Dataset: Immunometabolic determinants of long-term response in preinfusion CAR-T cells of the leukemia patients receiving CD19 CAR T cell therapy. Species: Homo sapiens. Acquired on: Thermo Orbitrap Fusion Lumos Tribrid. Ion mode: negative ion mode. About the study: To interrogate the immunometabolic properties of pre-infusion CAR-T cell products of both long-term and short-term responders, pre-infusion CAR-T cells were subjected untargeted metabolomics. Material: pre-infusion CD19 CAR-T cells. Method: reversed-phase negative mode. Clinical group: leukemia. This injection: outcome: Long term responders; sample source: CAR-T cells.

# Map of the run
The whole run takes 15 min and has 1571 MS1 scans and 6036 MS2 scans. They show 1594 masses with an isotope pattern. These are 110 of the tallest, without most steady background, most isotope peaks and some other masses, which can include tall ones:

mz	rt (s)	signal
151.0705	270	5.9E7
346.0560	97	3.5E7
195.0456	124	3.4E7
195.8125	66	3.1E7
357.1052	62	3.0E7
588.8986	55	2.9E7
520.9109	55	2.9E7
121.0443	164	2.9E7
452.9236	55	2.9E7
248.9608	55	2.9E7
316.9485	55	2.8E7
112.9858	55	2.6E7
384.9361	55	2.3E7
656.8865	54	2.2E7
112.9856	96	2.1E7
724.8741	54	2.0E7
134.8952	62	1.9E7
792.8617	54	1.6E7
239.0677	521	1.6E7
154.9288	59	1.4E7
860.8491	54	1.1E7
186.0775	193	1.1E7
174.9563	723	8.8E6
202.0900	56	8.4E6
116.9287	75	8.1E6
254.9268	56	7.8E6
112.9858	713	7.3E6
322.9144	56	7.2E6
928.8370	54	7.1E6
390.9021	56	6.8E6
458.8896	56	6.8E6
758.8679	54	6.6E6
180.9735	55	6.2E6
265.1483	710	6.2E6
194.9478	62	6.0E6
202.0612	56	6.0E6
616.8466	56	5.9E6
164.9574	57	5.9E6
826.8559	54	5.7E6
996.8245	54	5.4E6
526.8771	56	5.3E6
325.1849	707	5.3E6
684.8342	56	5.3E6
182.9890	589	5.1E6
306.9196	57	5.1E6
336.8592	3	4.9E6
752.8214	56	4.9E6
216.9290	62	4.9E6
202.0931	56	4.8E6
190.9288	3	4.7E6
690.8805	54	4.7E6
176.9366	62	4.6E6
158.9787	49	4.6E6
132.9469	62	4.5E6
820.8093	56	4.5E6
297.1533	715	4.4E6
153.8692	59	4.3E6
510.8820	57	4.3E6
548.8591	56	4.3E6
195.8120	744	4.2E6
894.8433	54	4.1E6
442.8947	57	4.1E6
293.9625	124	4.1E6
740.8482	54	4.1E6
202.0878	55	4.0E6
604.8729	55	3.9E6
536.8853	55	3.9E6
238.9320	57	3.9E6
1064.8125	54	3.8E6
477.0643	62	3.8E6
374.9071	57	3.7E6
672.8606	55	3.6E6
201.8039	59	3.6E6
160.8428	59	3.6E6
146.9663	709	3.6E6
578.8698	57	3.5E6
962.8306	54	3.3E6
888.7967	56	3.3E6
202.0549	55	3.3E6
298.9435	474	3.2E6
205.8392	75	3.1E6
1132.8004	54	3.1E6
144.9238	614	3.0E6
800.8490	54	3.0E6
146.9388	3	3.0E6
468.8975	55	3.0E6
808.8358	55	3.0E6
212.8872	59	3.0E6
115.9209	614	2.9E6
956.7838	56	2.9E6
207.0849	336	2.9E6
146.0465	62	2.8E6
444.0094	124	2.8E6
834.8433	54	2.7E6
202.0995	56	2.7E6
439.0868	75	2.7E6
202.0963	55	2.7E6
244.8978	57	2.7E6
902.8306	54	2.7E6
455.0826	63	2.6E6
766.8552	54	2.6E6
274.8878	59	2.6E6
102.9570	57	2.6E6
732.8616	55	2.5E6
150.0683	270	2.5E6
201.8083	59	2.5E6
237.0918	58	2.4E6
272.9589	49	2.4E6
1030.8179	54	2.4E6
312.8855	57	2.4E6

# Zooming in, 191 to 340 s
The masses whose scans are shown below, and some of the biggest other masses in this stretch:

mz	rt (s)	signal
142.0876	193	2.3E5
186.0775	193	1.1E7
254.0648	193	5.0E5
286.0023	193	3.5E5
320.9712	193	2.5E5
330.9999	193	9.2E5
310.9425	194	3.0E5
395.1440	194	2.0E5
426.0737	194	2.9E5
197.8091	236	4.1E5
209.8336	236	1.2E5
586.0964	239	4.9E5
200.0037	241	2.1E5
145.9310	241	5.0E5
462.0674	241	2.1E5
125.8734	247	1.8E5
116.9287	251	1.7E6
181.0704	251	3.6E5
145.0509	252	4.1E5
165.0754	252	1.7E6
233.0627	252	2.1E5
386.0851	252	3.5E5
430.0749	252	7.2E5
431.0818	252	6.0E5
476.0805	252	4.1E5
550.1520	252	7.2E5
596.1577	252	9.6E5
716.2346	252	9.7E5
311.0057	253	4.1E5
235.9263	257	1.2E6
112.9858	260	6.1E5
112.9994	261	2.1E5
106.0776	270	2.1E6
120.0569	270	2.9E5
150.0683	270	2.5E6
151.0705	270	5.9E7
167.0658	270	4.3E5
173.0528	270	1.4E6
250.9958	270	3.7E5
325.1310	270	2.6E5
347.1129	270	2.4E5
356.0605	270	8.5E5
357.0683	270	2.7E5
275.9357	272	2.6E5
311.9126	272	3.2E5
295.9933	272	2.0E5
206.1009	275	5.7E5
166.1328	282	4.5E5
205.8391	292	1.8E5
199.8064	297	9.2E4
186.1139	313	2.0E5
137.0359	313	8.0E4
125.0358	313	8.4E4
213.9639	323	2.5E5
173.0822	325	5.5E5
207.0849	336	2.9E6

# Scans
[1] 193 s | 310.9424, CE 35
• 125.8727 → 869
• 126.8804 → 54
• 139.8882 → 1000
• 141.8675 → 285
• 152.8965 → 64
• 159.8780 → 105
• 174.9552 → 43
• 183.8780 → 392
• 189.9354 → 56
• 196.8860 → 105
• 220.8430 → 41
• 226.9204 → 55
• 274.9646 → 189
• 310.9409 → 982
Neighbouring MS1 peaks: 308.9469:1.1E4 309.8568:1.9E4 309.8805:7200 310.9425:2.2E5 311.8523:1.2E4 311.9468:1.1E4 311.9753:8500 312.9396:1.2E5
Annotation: Likely inorganic or metal-containing ion. Confidence 0.80.

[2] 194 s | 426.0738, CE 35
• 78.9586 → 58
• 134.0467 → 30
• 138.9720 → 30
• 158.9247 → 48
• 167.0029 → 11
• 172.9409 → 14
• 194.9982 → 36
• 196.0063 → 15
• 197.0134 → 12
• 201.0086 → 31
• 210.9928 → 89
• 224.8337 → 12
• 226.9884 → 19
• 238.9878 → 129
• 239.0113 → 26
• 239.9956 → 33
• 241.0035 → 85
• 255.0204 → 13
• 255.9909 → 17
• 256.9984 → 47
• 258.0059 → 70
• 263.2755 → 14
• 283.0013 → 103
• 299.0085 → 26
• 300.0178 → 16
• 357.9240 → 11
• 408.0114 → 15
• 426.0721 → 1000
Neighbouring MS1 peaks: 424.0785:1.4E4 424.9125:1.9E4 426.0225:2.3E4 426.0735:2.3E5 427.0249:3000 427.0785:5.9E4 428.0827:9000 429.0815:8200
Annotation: Probably not a sample metabolite as such: iron adduct ion, FeC16H22N2O8-. Confidence 0.52.

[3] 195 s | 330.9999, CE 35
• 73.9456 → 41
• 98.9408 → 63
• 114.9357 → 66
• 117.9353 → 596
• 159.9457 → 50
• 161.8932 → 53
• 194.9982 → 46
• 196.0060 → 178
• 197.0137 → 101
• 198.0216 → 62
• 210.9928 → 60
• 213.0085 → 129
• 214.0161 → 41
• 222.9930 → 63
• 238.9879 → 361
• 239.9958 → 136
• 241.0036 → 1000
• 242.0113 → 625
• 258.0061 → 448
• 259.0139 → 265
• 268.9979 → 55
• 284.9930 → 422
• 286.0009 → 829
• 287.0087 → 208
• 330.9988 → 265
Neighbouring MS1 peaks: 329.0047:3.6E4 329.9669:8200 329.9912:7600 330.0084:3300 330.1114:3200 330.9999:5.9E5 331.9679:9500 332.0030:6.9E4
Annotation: Probably not a sample metabolite as such: iron adduct ion, FeC10H13NO8-. Confidence 0.69.

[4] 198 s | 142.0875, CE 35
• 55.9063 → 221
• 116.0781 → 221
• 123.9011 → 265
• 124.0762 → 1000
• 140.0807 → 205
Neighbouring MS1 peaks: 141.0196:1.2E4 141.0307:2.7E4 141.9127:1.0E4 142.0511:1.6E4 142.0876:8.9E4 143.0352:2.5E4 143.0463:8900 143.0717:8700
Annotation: Ion C7H12NO2-, likely [M-H]- of C7H13NO2; structure open. Confidence 0.74.
Peak formulas, by exact mass:
- 124.0762 C7H10NO- (loss of H2O)

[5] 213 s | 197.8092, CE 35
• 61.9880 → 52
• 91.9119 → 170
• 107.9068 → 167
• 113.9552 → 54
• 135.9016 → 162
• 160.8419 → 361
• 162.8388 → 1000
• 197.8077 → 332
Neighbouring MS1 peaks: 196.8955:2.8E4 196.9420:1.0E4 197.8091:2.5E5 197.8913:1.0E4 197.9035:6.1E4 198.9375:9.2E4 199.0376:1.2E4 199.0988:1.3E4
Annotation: Likely inorganic or metal-containing ion. Confidence 0.80.

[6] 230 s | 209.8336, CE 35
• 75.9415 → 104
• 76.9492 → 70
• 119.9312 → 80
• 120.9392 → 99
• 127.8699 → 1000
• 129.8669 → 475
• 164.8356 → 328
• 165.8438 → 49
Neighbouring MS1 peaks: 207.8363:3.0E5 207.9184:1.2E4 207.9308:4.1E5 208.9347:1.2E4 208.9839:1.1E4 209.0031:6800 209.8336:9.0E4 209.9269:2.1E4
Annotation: Likely inorganic or metal-containing ion. Confidence 0.80.

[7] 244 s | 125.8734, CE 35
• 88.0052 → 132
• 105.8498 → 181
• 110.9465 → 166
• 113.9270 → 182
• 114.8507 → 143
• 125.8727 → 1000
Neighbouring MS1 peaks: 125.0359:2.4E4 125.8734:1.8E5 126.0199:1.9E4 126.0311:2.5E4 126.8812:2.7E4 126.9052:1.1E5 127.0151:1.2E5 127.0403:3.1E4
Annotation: Likely inorganic or metal-containing ion. Confidence 0.65.

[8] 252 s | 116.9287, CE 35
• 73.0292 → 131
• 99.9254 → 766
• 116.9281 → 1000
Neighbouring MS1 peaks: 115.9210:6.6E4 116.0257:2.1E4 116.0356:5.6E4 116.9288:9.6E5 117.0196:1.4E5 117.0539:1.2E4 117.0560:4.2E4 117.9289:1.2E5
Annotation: Likely inorganic or metal-containing ion. This scan alone may not settle the call. Confidence 0.78.

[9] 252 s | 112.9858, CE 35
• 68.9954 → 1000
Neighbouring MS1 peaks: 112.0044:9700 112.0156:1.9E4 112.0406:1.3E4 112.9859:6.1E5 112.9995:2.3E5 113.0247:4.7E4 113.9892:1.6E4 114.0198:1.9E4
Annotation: Likely Trifluoroacetic acid, O=C(O)C(F)(F)F (C2HF3O2, [M-H]-). Confidence 0.77. Class: Carboxylic acids and derivatives. This scan alone may not settle the call.
Structure candidates for C2HF3O2 [M-H]-, most likely first:
- Trifluoroacetic acid, O=C(O)C(F)(F)F: 0.77
- none of these: 0.23
Peak formulas, by exact mass:
- 68.9954 CF3- (loss of CO2)

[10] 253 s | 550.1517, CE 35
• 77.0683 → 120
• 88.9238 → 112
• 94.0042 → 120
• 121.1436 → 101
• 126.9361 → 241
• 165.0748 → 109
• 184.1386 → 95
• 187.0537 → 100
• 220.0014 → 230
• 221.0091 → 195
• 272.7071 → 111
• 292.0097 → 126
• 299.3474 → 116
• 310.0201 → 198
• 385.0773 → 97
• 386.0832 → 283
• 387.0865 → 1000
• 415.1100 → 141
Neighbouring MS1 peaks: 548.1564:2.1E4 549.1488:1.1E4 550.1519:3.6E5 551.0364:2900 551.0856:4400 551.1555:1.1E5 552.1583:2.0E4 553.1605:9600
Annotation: Ranked ion formulas (unconfirmed): C24H28N3O10S- 0.09. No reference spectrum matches.

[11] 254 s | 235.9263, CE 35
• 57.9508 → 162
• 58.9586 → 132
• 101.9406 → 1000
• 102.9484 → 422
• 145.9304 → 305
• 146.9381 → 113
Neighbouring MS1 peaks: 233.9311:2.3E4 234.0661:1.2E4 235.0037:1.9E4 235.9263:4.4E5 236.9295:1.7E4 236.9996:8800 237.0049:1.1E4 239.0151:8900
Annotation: Likely inorganic or metal-containing ion. Confidence 0.80.

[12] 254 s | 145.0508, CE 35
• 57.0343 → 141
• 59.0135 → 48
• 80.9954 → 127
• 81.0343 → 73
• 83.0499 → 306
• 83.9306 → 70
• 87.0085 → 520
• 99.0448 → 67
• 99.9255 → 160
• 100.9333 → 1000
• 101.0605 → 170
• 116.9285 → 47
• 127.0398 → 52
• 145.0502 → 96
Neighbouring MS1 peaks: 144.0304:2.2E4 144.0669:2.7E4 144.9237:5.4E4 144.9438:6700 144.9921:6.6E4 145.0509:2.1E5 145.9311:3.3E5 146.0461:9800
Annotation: Ion formula C6H9O4-; adduct and structure open. Some main peaks are unassigned, so the spectrum may be mixed.

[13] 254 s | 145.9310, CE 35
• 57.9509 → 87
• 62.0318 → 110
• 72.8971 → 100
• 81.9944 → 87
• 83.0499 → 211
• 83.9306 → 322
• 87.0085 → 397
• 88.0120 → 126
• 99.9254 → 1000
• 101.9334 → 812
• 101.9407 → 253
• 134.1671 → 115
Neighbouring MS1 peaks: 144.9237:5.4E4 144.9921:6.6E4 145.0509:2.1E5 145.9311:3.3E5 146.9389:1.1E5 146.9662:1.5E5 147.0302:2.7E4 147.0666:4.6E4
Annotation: Likely inorganic or metal-containing ion. Confidence 0.80.

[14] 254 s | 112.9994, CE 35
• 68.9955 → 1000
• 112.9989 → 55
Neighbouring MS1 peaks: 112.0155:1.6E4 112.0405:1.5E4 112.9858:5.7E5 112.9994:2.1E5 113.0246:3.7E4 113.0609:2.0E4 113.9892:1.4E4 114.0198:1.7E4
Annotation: Ion formula C3HN2O3-; adduct and structure open. Some main peaks are unassigned, so the spectrum may be mixed. The spectrum may be mixed.

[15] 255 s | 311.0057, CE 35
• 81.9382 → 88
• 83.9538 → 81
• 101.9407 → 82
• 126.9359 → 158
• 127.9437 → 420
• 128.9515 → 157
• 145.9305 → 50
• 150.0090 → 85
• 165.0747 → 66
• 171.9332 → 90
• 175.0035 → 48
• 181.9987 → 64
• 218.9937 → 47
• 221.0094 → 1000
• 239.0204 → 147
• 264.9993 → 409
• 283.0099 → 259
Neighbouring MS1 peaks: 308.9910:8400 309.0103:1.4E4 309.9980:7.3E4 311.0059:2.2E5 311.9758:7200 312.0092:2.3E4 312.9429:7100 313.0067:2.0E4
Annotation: Neutral losses: CO to 283.0099, CH2O2 to 264.9993. Formula: undetermined. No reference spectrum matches.

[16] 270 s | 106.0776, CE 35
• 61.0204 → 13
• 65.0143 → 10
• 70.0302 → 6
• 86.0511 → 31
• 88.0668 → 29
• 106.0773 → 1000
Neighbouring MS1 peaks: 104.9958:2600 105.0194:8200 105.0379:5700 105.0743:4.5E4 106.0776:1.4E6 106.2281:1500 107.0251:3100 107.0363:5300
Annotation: Neutral losses: H2O to 88.0668, C2H7N to 61.0204. Formula: undetermined. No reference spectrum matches.

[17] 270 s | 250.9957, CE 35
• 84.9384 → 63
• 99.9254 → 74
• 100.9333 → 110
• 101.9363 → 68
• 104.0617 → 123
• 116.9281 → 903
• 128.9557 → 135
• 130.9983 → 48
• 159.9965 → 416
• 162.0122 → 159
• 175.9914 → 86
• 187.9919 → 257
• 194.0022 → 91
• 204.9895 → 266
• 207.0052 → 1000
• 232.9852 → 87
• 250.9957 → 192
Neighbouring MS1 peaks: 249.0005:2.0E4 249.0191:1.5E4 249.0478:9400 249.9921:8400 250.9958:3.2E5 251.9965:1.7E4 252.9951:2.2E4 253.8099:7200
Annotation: Neutral losses: CO2 to 207.0052, CH2O2 to 204.9895. Formula: undetermined. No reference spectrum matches.

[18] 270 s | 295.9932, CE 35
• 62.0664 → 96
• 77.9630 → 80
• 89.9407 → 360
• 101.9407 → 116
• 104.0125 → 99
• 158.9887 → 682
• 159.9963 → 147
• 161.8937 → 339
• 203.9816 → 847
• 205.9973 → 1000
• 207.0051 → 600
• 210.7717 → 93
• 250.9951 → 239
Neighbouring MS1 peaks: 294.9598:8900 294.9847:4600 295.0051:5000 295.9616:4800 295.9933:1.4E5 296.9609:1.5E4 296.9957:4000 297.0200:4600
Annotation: Ranked ion formulas (unconfirmed): C6H7N3O9P- 0.54. If right, neutral C6H8N3O9P, [M-H]-. Under C6H7N3O9P-: peaks explained: 205.9973 C4H5N3O5P-, 203.9816 C4H3N3O5P-. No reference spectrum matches.

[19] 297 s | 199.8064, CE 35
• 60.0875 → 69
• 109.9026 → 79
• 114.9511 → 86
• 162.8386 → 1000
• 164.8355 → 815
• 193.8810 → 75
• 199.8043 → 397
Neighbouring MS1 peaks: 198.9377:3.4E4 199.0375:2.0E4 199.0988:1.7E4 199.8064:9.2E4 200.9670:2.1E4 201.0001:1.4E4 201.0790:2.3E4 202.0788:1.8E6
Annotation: Likely inorganic or metal-containing ion. Confidence 0.80.

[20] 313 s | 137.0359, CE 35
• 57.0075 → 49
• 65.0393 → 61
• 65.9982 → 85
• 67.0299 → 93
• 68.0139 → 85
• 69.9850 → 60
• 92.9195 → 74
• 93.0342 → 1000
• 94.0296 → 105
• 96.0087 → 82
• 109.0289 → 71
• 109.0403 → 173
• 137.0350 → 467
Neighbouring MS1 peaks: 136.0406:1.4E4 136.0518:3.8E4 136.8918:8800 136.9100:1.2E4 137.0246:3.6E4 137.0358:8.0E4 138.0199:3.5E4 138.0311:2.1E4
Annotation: Ion C6H5N2O2-, likely [M-H]- of C6H6N2O2; structure open.

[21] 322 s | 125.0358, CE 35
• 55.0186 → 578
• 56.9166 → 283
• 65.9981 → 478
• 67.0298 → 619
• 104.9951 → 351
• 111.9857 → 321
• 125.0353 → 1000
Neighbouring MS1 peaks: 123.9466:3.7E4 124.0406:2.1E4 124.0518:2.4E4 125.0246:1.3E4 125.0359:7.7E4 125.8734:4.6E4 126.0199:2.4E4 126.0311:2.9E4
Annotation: Ion C5H5N2O2-, likely [M-H]- of C5H6N2O2; structure open. Confidence 0.72.
Structure candidates for C5H6N2O2 [M-H]-, most likely first:
- 1,6-dioxa-2,7-diazaspiro[4.4]nona-2,7-diene, C1=NOC2(C1)CC=NO2: 0.04
- 4-hydroxy-5-methyl-3H-pyridazin-6-one, CC1=C(O)CN=NC1=O: 0.04
- 4-Methyloxazole-5-carboxamide, Cc1ncoc1C(N)=O: 0.04
- none of these: 0.88
Peak formulas, by exact mass:
- 55.0186 C3H3O- (loss of C2H2N2O)
- 65.9981 C3NO- (loss of C2H5NO)
- 67.0298 C3H3N2- (loss of C2H2O2)
- 125.0353 precursor

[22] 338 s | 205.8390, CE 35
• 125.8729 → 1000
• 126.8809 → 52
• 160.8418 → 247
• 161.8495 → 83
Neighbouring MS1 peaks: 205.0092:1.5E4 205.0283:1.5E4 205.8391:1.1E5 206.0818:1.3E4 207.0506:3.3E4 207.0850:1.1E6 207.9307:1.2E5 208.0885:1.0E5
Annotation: Likely inorganic or metal-containing ion. Confidence 0.80.

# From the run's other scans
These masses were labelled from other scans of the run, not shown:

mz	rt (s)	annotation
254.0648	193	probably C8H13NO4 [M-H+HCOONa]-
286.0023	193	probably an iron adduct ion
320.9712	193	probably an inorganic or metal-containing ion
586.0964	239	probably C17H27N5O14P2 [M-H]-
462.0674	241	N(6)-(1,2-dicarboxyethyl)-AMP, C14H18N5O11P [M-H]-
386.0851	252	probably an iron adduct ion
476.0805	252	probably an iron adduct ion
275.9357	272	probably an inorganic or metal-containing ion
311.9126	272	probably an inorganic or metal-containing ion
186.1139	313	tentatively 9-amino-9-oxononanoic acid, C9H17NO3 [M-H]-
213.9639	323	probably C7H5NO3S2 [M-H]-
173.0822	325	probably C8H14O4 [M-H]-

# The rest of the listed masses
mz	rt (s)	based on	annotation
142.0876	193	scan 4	probably C7H13NO2 [M-H]-
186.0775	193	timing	probably [M-H]- of the molecule that gives 254.0648 (C8H13NO4)
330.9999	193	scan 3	probably an iron adduct ion
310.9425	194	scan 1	probably an inorganic or metal-containing ion
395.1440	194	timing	probably [2M+Na-2H]- of the molecule that gives 254.0648 (C8H13NO4)
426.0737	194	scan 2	probably an iron adduct ion
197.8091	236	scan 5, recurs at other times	probably an inorganic or metal-containing ion (perhaps background, or a peak's tail)
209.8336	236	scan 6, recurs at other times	probably an inorganic or metal-containing ion (perhaps background, or a peak's tail)
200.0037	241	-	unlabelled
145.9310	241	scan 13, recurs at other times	probably an inorganic or metal-containing ion (perhaps background, or a peak's tail)
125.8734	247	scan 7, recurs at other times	probably an inorganic or metal-containing ion (perhaps background, or a peak's tail)
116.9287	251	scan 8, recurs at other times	probably an inorganic or metal-containing ion (perhaps background, or a peak's tail)
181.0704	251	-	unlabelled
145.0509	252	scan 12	probably C6H9O4- (the spectrum may be mixed)
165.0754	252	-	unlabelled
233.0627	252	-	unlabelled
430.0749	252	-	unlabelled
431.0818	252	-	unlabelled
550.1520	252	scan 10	unlabelled
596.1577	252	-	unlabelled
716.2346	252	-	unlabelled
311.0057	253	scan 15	unlabelled
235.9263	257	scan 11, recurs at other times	probably an inorganic or metal-containing ion (perhaps background, or a peak's tail)
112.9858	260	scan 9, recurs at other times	likely Trifluoroacetic acid, C2HF3O2 [M-H]-, usually a lab contaminant (perhaps background, or a peak's tail)
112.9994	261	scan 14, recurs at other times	probably C3HN2O3- (the spectrum may be mixed) (perhaps background, or a peak's tail)
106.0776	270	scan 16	unlabelled
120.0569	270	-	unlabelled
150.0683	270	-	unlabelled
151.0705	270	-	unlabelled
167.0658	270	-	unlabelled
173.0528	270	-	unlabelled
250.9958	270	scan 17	unlabelled
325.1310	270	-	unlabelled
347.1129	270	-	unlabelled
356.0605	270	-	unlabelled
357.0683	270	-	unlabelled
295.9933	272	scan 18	unlabelled
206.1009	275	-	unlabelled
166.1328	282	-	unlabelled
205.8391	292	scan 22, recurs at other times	probably an inorganic or metal-containing ion (perhaps background, or a peak's tail)
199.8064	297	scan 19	probably an inorganic or metal-containing ion
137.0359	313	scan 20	probably C6H6N2O2 [M-H]-
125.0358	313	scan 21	probably C5H6N2O2 [M-H]-
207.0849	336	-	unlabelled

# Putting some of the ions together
- At 193 s, 3 masses probably come from one molecule, C8H13NO4: 254.0648 [M-H+HCOONa]-, 186.0775 [M-H]- and 395.1440 [2M+Na-2H]-.